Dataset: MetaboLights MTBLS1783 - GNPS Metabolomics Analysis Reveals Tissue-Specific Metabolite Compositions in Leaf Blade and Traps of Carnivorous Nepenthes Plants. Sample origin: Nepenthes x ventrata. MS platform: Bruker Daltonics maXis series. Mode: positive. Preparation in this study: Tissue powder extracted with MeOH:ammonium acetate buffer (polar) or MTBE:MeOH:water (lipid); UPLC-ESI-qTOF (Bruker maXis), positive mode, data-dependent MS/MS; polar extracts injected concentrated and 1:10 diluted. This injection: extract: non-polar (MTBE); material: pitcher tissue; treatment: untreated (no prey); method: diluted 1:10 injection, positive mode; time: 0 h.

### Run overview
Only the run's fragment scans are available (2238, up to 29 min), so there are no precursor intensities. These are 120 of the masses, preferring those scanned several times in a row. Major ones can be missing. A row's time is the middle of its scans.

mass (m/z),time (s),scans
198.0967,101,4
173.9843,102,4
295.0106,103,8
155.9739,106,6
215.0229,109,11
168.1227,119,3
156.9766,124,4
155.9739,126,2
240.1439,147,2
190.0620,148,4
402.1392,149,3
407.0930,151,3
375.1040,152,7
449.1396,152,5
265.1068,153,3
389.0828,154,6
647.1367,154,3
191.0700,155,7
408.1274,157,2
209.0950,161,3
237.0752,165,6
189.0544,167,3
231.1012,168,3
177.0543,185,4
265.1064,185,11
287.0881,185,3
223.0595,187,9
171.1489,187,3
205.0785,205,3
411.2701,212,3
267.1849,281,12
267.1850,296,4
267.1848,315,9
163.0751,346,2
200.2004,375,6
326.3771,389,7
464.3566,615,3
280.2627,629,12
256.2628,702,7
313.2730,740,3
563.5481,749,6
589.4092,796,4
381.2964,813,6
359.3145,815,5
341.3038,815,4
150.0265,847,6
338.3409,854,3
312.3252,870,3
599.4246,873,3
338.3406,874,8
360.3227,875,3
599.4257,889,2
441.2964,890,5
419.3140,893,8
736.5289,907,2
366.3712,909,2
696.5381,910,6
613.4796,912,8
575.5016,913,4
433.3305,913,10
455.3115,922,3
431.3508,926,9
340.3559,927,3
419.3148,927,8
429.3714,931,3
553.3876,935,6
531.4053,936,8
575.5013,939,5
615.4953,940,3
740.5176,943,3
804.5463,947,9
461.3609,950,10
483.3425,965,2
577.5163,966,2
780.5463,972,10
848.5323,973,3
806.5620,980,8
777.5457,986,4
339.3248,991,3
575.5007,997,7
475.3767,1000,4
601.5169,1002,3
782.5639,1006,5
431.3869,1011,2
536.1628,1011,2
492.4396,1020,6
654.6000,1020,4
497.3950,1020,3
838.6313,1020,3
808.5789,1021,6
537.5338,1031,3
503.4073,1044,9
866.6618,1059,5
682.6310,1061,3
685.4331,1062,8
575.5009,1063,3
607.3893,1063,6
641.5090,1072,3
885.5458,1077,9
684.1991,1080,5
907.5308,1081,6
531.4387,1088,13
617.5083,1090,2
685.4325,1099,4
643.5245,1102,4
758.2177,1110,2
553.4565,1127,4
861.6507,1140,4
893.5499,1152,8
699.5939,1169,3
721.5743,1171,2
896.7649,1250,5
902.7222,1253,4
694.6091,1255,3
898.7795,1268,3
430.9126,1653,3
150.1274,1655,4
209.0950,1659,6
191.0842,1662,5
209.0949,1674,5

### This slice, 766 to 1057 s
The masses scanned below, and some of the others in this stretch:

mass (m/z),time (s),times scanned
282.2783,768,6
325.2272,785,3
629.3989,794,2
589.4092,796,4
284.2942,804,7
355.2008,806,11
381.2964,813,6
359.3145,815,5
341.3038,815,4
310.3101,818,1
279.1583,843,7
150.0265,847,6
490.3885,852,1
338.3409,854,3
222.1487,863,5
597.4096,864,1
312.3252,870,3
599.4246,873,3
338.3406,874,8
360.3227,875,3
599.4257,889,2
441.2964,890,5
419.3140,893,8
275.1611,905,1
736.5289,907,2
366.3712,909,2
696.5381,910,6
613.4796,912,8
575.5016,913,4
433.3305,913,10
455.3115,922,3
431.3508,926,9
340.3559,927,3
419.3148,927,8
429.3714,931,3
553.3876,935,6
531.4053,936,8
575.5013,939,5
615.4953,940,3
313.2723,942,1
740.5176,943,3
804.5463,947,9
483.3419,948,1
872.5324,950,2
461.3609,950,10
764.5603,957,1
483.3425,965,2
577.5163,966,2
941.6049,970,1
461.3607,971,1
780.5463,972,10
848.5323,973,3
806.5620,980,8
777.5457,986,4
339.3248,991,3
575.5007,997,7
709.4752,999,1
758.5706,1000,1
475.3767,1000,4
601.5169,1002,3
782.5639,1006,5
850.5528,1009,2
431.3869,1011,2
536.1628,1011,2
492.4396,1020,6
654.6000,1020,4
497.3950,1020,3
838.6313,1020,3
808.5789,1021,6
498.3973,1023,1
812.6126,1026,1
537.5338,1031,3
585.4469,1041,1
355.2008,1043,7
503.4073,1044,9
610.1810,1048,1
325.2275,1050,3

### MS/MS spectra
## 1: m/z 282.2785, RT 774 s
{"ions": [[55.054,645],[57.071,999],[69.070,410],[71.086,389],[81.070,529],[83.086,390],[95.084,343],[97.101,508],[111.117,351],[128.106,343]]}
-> C18H36NO+; most likely C18H35NO as [M+H]+. No structure assigned. Class: Fatty Acyls.
Assigned peaks:
128.106: C7H14NO+
111.117: C8H15+
97.101: C7H13+
83.086: C6H11+
81.070: C6H9+
71.086: C5H11+
69.070: C5H9+
57.071: C4H9+
55.054: C4H7+

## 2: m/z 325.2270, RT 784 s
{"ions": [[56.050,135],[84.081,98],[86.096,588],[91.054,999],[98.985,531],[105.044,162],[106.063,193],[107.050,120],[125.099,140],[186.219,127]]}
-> Ion formula C21H29N2O+; adduct and structure open.
Assigned peaks:
107.050: C7H7O+
105.044: C6H5N2+
91.054: C7H7+
86.096: C5H12N+
84.081: C5H10N+
56.050: C3H6N+

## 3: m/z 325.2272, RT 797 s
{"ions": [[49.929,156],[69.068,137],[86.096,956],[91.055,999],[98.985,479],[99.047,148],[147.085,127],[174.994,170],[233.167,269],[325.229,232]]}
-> Ion formula C21H29N2O+; adduct and structure open. Class: Carboxylic acids and derivatives.
Assigned peaks:
325.229: C21H29N2O+ precursor
91.055: C7H7+
86.096: C5H12N+

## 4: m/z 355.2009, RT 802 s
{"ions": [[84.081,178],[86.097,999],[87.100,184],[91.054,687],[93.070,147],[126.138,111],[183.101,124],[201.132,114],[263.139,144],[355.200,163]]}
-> Ion formula C21H27N2O3+; adduct and structure open.
Assigned peaks:
355.200: C21H27N2O3+ precursor
263.139: C14H19N2O3+ loss of C7H8
183.101: C10H15O3+
93.070: C7H9+
91.054: C7H7+
86.097: C5H12N+
84.081: C5H10N+

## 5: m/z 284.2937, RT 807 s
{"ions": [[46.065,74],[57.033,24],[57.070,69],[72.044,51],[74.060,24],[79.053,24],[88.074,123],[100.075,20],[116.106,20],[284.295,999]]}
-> Ion formula C18H38NO+; adduct and structure open.
Assigned peaks:
284.295: C18H38NO+ precursor
116.106: C6H14NO+
100.075: C5H10NO+
88.074: C4H10NO+
79.053: C6H7+
74.060: C3H8NO+
72.044: C3H6NO+
57.070: C4H9+
57.033: C3H5O+
46.065: C2H8N+
Ranked candidates for C18H37NO [M+H]+:
N-ethylpalmitamide, CCCCCCCCCCCCCCCC(=O)NCC: 10%
N-hexadecylacetamide, CCCCCCCCCCCCCCCCNC(C)=O: 5%
other: 85%

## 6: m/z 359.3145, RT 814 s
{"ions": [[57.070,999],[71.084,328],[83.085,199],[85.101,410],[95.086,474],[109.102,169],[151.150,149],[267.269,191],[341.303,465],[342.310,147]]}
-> [M+H]+ of MG 18:0, C21H42O4; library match, given at the level the spectrum supports.
Assigned peaks:
341.303: C21H41O3+ loss of H2O
267.269: C18H35O+ loss of C3H8O3
109.102: C8H13+
95.086: C7H11+
85.101: C6H13+
83.085: C6H11+
71.084: C5H11+
57.070: C4H9+

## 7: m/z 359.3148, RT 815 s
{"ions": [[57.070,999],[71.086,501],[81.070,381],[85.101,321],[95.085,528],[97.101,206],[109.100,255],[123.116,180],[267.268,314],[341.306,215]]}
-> [M+H]+ of MG 18:0, C21H42O4; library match, given at the level the spectrum supports.
Assigned peaks:
341.306: C21H41O3+ loss of H2O
267.268: C18H35O+ loss of C3H8O3
123.116: C9H15+
109.100: C8H13+
97.101: C7H13+
95.085: C7H11+
85.101: C6H13+
81.070: C6H9+
71.086: C5H11+
57.070: C4H9+

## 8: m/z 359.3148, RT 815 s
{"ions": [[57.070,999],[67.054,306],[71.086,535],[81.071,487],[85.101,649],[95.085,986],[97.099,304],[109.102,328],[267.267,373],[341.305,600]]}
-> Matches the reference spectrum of MG 18:0: C21H42O4, ion [M+H]+. (monoacylglycerol).
Assigned peaks:
341.305: C21H41O3+ loss of H2O
267.267: C18H35O+ loss of C3H8O3
109.102: C8H13+
95.085: C7H11+
85.101: C6H13+
81.071: C6H9+
71.086: C5H11+
67.054: C5H7+
57.070: C4H9+

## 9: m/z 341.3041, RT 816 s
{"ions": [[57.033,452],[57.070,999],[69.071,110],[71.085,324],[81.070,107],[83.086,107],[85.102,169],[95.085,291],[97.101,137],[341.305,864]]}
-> Comes out with scan 6, and the two masses fit one molecule, C21H42O4, as [M+H]+ there and [M+H-H2O]+ here. So this ion is probably C21H41O3+.
Assigned peaks:
341.305: C21H41O3+ precursor
97.101: C7H13+
95.085: C7H11+
85.102: C6H13+
83.086: C6H11+
81.070: C6H9+
71.085: C5H11+
69.071: C5H9+
57.070: C4H9+
57.033: C3H5O+

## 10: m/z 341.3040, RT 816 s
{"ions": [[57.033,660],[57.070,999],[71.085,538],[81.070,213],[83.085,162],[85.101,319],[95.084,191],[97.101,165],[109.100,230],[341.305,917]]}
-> Comes out with scan 6, and the two masses fit one molecule, C21H42O4, as [M+H]+ there and [M+H-H2O]+ here. The ion is then C21H41O3+.
Assigned peaks:
341.305: C21H41O3+ precursor
109.100: C8H13+
97.101: C7H13+
85.101: C6H13+
83.085: C6H11+
81.070: C6H9+
71.085: C5H11+
57.070: C4H9+
57.033: C3H5O+

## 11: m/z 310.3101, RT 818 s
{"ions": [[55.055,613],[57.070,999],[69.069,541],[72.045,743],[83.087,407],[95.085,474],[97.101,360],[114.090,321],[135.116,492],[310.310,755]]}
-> Best ion formula, uncertain: C20H40NO+.
Assigned peaks:
310.310: C20H40NO+ precursor
135.116: C10H15+
114.090: C6H12NO+
97.101: C7H13+
95.085: C7H11+
83.087: C6H11+
72.045: C3H6NO+
69.069: C5H9+
57.070: C4H9+
55.055: C4H7+

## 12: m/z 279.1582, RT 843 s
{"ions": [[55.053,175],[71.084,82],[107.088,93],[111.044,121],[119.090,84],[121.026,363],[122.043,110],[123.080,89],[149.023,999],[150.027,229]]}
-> C16H23O4+; most likely C16H22O4 as [M+H]+. No structure assigned. Class: Benzene and substituted derivatives.
Assigned peaks:
149.023: C8H5O3+
123.080: C8H11O+
111.044: C6H7O2+
55.053: C4H7+
Ranked candidates for C16H22O4 [M+H]+:
Octyl hydrogen phthalate, CCCCCCCCOC(=O)c1ccccc1C(=O)O: 7%
Diisobutyl phthalate, CC(C)COC(=O)c1ccccc1C(=O)OCC(C)C: 5%
other: 88%

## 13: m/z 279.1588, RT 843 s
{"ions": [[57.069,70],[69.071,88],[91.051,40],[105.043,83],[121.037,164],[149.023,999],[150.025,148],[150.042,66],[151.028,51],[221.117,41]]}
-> C16H23O4+; most likely C16H22O4 as [M+H]+. No structure assigned.
Assigned peaks:
221.117: C13H17O3+ loss of C3H6O
149.023: C8H5O3+
57.069: C4H9+
Ranked candidates for C16H22O4 [M+H]+:
Dibutyl phthalate, CCCCOC(=O)c1ccccc1C(=O)OCCCC: 7%
Octyl hydrogen phthalate, CCCCCCCCOC(=O)c1ccccc1C(=O)O: 5%
Butyl isobutyl phthalate, CCCCOC(=O)c1ccccc1C(=O)OCC(C)C: 3%
Diisobutyl phthalate, CC(C)COC(=O)c1ccccc1C(=O)OCC(C)C: 3%
other: 82%

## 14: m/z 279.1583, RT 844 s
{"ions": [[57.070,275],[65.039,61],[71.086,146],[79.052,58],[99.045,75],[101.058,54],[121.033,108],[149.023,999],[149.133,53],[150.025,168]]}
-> C16H23O4+; most likely C16H22O4 as [M+H]+. No structure assigned. Class: Benzene and substituted derivatives.
Assigned peaks:
149.133: C11H17+
149.023: C8H5O3+
99.045: C5H7O2+
71.086: C5H11+
65.039: C5H5+
57.070: C4H9+
Ranked candidates for C16H22O4 [M+H]+:
Octyl hydrogen phthalate, CCCCCCCCOC(=O)c1ccccc1C(=O)O: 21%
2-(2-methylheptoxycarbonyl)benzoic acid, CCCCCC(C)COC(=O)c1ccccc1C(=O)O: 6%
Butyl isobutyl phthalate, CCCCOC(=O)c1ccccc1C(=O)OCC(C)C: 5%
other: 68%

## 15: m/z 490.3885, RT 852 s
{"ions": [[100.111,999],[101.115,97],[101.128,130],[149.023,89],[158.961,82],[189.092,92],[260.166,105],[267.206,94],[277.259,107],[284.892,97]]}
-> Fragments with one fitting formula: 100.111 C6H14N+. Formula: undetermined. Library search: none.

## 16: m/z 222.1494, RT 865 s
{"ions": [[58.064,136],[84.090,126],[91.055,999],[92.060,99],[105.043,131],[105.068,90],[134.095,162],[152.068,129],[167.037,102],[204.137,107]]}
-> Best ion formula, uncertain: C13H20NO2+.
Assigned peaks:
204.137: C13H18NO+ loss of H2O
134.095: C9H12N+ loss of C4H8O2
91.055: C7H7+
58.064: C3H8N+

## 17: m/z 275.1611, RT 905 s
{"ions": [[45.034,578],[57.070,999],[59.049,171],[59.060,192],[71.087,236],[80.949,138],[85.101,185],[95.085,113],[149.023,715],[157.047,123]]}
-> Best ion formula, uncertain: C17H23O3+. The call may need more than this one scan.
Assigned peaks:
149.023: C8H5O3+
95.085: C7H11+
85.101: C6H13+
71.087: C5H11+
59.049: C3H7O+
57.070: C4H9+
45.034: C2H5O+

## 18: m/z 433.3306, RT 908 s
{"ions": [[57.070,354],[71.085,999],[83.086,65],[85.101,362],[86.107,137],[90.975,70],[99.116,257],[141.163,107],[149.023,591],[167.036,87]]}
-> C27H45O4+; most likely C27H44O4 as [M+H]+. No structure assigned.
Assigned peaks:
149.023: C8H5O3+
141.163: C10H21+
99.116: C7H15+
85.101: C6H13+
83.086: C6H11+
71.085: C5H11+
57.070: C4H9+
Ranked candidates for C27H44O4 [M+H]+:
CC(C)CCCCCCCOC(=O)c1ccccc1C(=O)OCCCCCCC(C)C: 14%
2-O-decyl 1-O-nonyl benzene-1,2-dicarboxylate, CCCCCCCCCCOC(=O)c1ccccc1C(=O)OCCCCCCCCC: 9%
other: 77%

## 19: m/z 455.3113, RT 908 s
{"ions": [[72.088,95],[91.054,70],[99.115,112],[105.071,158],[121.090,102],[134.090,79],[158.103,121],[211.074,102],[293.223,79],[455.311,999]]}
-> Ion formula C27H44NaO4+; adduct and structure open. Another ion of the same compound would help confirm this.

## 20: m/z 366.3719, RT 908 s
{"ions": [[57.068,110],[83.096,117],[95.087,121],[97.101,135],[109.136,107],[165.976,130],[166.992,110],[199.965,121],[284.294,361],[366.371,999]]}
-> Best ion formula, uncertain: C24H48NO+.

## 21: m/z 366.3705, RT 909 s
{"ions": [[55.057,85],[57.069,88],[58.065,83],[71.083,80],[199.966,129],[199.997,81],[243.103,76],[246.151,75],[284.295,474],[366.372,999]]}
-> Fragments with one fitting formula: 58.065 C3H8N+, 57.069 C4H9+. Candidate ion formulas, none certain: C24H48NO+, score 0.44. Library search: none.

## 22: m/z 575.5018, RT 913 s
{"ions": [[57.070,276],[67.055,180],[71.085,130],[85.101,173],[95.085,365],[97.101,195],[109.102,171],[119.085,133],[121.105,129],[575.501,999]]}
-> Best ion formula, uncertain: C37H67O4+.
Assigned peaks:
575.501: C37H67O4+ precursor
119.085: C9H11+
109.102: C8H13+
97.101: C7H13+
95.085: C7H11+
85.101: C6H13+
71.085: C5H11+
67.055: C5H7+
57.070: C4H9+

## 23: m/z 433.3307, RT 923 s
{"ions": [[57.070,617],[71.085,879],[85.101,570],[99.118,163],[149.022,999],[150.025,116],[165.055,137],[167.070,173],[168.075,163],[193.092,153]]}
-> Ion formula C27H45O4+; adduct and structure open. Class: Benzene and substituted derivatives.
Assigned peaks:
167.070: C9H11O3+
165.055: C9H9O3+
149.022: C8H5O3+
85.101: C6H13+
71.085: C5H11+
57.070: C4H9+

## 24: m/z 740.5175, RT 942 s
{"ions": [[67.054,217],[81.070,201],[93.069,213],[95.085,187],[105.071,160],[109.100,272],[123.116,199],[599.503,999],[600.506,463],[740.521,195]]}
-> Best ion formula, uncertain: C41H75NO8P+. Class: Glycerophospholipids.
Assigned peaks:
740.521: C41H75NO8P+ precursor
599.503: C39H67O4+
123.116: C9H15+
109.100: C8H13+
105.071: C8H9+
95.085: C7H11+
93.069: C7H9+
81.070: C6H9+
67.054: C5H7+

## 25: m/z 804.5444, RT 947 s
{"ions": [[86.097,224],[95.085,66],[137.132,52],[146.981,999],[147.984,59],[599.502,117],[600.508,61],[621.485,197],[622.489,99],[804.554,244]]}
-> Ion formula C44H80NNaO8P+; adduct and structure open. Class: Glycerophospholipids.
Assigned peaks:
804.554: C44H80NNaO8P+ precursor
622.489: C35H70NNaO4P+
146.981: C2H5NaO4P+
137.132: C10H17+
95.085: C7H11+
86.097: C5H12N+

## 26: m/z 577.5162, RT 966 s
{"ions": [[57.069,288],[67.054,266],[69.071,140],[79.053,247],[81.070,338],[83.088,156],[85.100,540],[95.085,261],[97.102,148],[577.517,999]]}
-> Ion formula C37H69O4+; adduct and structure open.
Assigned peaks:
577.517: C37H69O4+ precursor
97.102: C7H13+
95.085: C7H11+
85.100: C6H13+
81.070: C6H9+
79.053: C6H7+
69.071: C5H9+
67.054: C5H7+
57.069: C4H9+

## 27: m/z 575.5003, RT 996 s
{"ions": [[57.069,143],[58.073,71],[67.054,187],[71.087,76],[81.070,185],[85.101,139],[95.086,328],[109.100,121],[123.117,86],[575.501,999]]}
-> Best ion formula, uncertain: C37H67O4+.
Assigned peaks:
575.501: C37H67O4+ precursor
123.117: C9H15+
109.100: C8H13+
95.086: C7H11+
85.101: C6H13+
81.070: C6H9+
67.054: C5H7+
57.069: C4H9+

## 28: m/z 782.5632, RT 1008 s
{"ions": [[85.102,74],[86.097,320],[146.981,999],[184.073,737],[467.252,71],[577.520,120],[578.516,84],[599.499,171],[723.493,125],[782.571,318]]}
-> Level 3: C42H82NO8P | [M+Na]+ | PC 34:1 or isomer.
Assigned peaks:
782.571: C42H82NNaO8P+ precursor
723.493: C39H73NaO8P+ loss of C3H9N
467.252: C23H41NaO6P+
146.981: C2H5NaO4P+
86.097: C5H12N+

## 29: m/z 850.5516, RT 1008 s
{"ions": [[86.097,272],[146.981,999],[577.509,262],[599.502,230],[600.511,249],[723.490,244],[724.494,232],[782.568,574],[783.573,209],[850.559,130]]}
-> Fragments with one fitting formula: 86.097 C5H12N+. Often a marker: 86.097 (leucine or isoleucine immonium); isomers are possible. Formula: undetermined. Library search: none.

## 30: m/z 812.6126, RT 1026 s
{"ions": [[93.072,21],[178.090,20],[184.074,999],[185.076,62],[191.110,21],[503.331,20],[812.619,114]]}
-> Fragments are those of a phosphatidylcholine. Mass fits PC 38:3, C46H86NO8P, as [M+H]+.
Assigned peaks:
812.619: C46H87NO8P+ precursor
184.074: C5H15NO4P+

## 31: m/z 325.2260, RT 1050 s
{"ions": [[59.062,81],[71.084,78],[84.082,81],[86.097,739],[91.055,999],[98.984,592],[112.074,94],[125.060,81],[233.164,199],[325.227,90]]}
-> [M]+ of C21H29N2O, probably Denatonium, CC[N+](CC)(CC(=O)Nc1c(C)cccc1C)Cc1ccccc1. Class: Carboxylic acids and derivatives.
Assigned peaks:
325.227: C21H29N2O+ precursor
233.164: C14H21N2O+ loss of C7H8
91.055: C7H7+ benzyl/tropylium
86.097: C5H12N+
59.062: C2H7N2+
Ranked candidates for C21H29N2O [M]+:
Denatonium, CC[N+](CC)(CC(=O)Nc1c(C)cccc1C)Cc1ccccc1: 88%
other: 12%

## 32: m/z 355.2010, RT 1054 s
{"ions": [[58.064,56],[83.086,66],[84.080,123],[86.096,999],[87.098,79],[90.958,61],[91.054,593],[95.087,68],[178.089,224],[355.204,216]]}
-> Fragments with one fitting formula: 91.054 C7H7+, 86.096 C5H12N+, 84.080 C5H10N+, 83.086 C6H11+, 58.064 C3H8N+. Often a marker: 91.054 (benzyl or tropylium), 86.096 (leucine or isoleucine immonium); isomers are possible. Formula: undetermined. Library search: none.

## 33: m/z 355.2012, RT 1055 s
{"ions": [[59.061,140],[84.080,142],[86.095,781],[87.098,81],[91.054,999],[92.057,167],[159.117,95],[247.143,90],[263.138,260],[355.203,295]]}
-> Best ion formula, uncertain: C21H27N2O3+. The call may need more than this one scan.
Assigned peaks:
355.203: C21H27N2O3+ precursor
263.138: C14H19N2O3+ loss of C7H8
247.143: C14H19N2O2+
159.117: C12H15+
91.054: C7H7+
86.095: C5H12N+
84.080: C5H10N+
59.061: C2H7N2+

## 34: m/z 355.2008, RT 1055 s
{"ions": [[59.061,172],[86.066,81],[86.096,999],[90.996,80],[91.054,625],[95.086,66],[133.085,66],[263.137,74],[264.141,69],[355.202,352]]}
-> Best ion formula, uncertain: C21H27N2O3+. The call may need more than this one scan.
Assigned peaks:
355.202: C21H27N2O3+ precursor
263.137: C14H19N2O3+ loss of C7H8
95.086: C7H11+
91.054: C7H7+
86.096: C5H12N+
59.061: C2H7N2+

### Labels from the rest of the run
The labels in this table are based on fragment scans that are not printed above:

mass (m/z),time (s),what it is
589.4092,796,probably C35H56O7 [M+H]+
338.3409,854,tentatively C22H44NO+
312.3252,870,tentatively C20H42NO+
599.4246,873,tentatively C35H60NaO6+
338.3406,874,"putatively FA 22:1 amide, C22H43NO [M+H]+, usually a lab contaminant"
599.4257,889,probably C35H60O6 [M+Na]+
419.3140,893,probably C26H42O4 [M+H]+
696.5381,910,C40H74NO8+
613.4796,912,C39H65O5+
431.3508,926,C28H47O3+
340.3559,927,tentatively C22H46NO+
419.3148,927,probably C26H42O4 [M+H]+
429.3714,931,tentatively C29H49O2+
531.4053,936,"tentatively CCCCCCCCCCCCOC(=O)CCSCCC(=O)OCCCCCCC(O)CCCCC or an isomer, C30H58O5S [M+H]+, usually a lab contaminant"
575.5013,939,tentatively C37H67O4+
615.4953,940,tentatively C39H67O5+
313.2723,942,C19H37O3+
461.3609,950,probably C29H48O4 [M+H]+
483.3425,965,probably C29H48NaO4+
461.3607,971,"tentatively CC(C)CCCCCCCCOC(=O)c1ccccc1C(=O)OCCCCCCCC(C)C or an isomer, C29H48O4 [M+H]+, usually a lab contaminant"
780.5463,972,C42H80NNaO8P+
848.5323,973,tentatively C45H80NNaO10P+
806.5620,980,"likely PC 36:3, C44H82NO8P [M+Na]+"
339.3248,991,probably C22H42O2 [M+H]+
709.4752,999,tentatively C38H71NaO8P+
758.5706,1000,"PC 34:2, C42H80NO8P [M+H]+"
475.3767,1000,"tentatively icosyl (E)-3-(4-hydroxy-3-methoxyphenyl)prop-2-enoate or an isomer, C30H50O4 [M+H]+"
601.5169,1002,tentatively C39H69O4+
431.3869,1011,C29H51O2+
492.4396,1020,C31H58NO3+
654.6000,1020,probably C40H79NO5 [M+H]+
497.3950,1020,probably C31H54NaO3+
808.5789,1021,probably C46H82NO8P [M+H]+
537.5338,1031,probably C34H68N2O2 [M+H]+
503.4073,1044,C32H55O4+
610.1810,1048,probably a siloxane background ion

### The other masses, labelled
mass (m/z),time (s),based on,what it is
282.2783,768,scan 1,probably C18H35NO [M+H]+
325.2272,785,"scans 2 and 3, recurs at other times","C21H29N2O+ (perhaps background, or a peak's tail)"
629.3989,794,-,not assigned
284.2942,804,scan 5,C18H38NO+
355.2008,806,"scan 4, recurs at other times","C21H27N2O3+ (perhaps background, or a peak's tail)"
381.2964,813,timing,probably [M+Na]+ of the molecule that gives 359.3145 (putatively MG 18:0)
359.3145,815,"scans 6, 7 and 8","putatively MG 18:0, C21H42O4 [M+H]+"
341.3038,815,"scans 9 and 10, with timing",probably [M+H-H2O]+ of the molecule that gives 359.3145 (putatively MG 18:0)
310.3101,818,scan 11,tentatively C20H40NO+
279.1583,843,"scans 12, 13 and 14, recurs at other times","probably C16H22O4 [M+H]+ (perhaps background, or a peak's tail)"
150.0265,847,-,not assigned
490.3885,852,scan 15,not assigned
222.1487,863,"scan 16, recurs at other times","tentatively C13H20NO2+ (perhaps background, or a peak's tail)"
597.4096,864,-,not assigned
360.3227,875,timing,"probably [M+Na]+ of the molecule that gives 338.3406 (putatively FA 22:1 amide), usually a lab contaminant"
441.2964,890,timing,probably [M+Na]+ of the molecule that gives 419.3140 (C26H42O4)
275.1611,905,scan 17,tentatively C17H23O3+
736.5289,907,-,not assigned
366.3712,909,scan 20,tentatively C24H48NO+
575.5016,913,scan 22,tentatively C37H67O4+
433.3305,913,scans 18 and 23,probably C27H44O4 [M+H]+
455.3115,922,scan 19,probably C27H44NaO4+
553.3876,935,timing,"probably [M+Na]+ of the molecule that gives 531.4053 (tentatively CCCCCCCCCCCCOC(=O)CCSCCC(=O)OCCCCCCC(O)CCCCC or an isomer), usually a lab contaminant"
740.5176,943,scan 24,tentatively C41H75NO8P+
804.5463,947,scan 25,C44H80NNaO8P+
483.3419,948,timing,probably [M+Na]+ of the molecule that gives 461.3609 (C29H48O4)
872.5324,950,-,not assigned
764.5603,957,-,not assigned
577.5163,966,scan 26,C37H69O4+
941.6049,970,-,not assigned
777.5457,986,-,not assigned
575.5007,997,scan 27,tentatively C37H67O4+
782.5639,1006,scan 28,"tentatively PC 34:1 or an isomer, C42H82NO8P [M+Na]+"
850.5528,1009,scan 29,not assigned
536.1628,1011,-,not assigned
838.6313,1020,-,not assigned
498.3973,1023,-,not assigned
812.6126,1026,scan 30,"PC 38:3, C46H86NO8P [M+H]+"
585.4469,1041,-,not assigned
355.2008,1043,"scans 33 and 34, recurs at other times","tentatively C21H27N2O3+ (perhaps background, or a peak's tail)"
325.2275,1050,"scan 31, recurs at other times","likely Denatonium, C21H29N2O [M]+, usually a lab contaminant (perhaps background, or a peak's tail)"

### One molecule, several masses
- At 815 s, 3 masses probably come from one molecule, putatively MG 18:0 (C21H42O4): 359.3145 [M+H]+, 381.2964 [M+Na]+ and 341.3038 [M+H-H2O]+.
- At 874 s, 2 masses probably come from one molecule, putatively FA 22:1 amide (C22H43NO), usually a lab contaminant: 338.3406 [M+H]+ and 360.3227 [M+Na]+.
- At 893 s, 2 masses probably come from one molecule, C26H42O4: 419.3140 [M+H]+ and 441.2964 [M+Na]+.
- At 936 s, 2 masses probably come from one molecule, tentatively CCCCCCCCCCCCOC(=O)CCSCCC(=O)OCCCCCCC(O)CCCCC or an isomer (C30H58O5S), usually a lab contaminant: 531.4053 [M+H]+ and 553.3876 [M+Na]+.
- At 950 s, 2 masses probably come from one molecule, C29H48O4: 461.3609 [M+H]+ and 483.3419 [M+Na]+.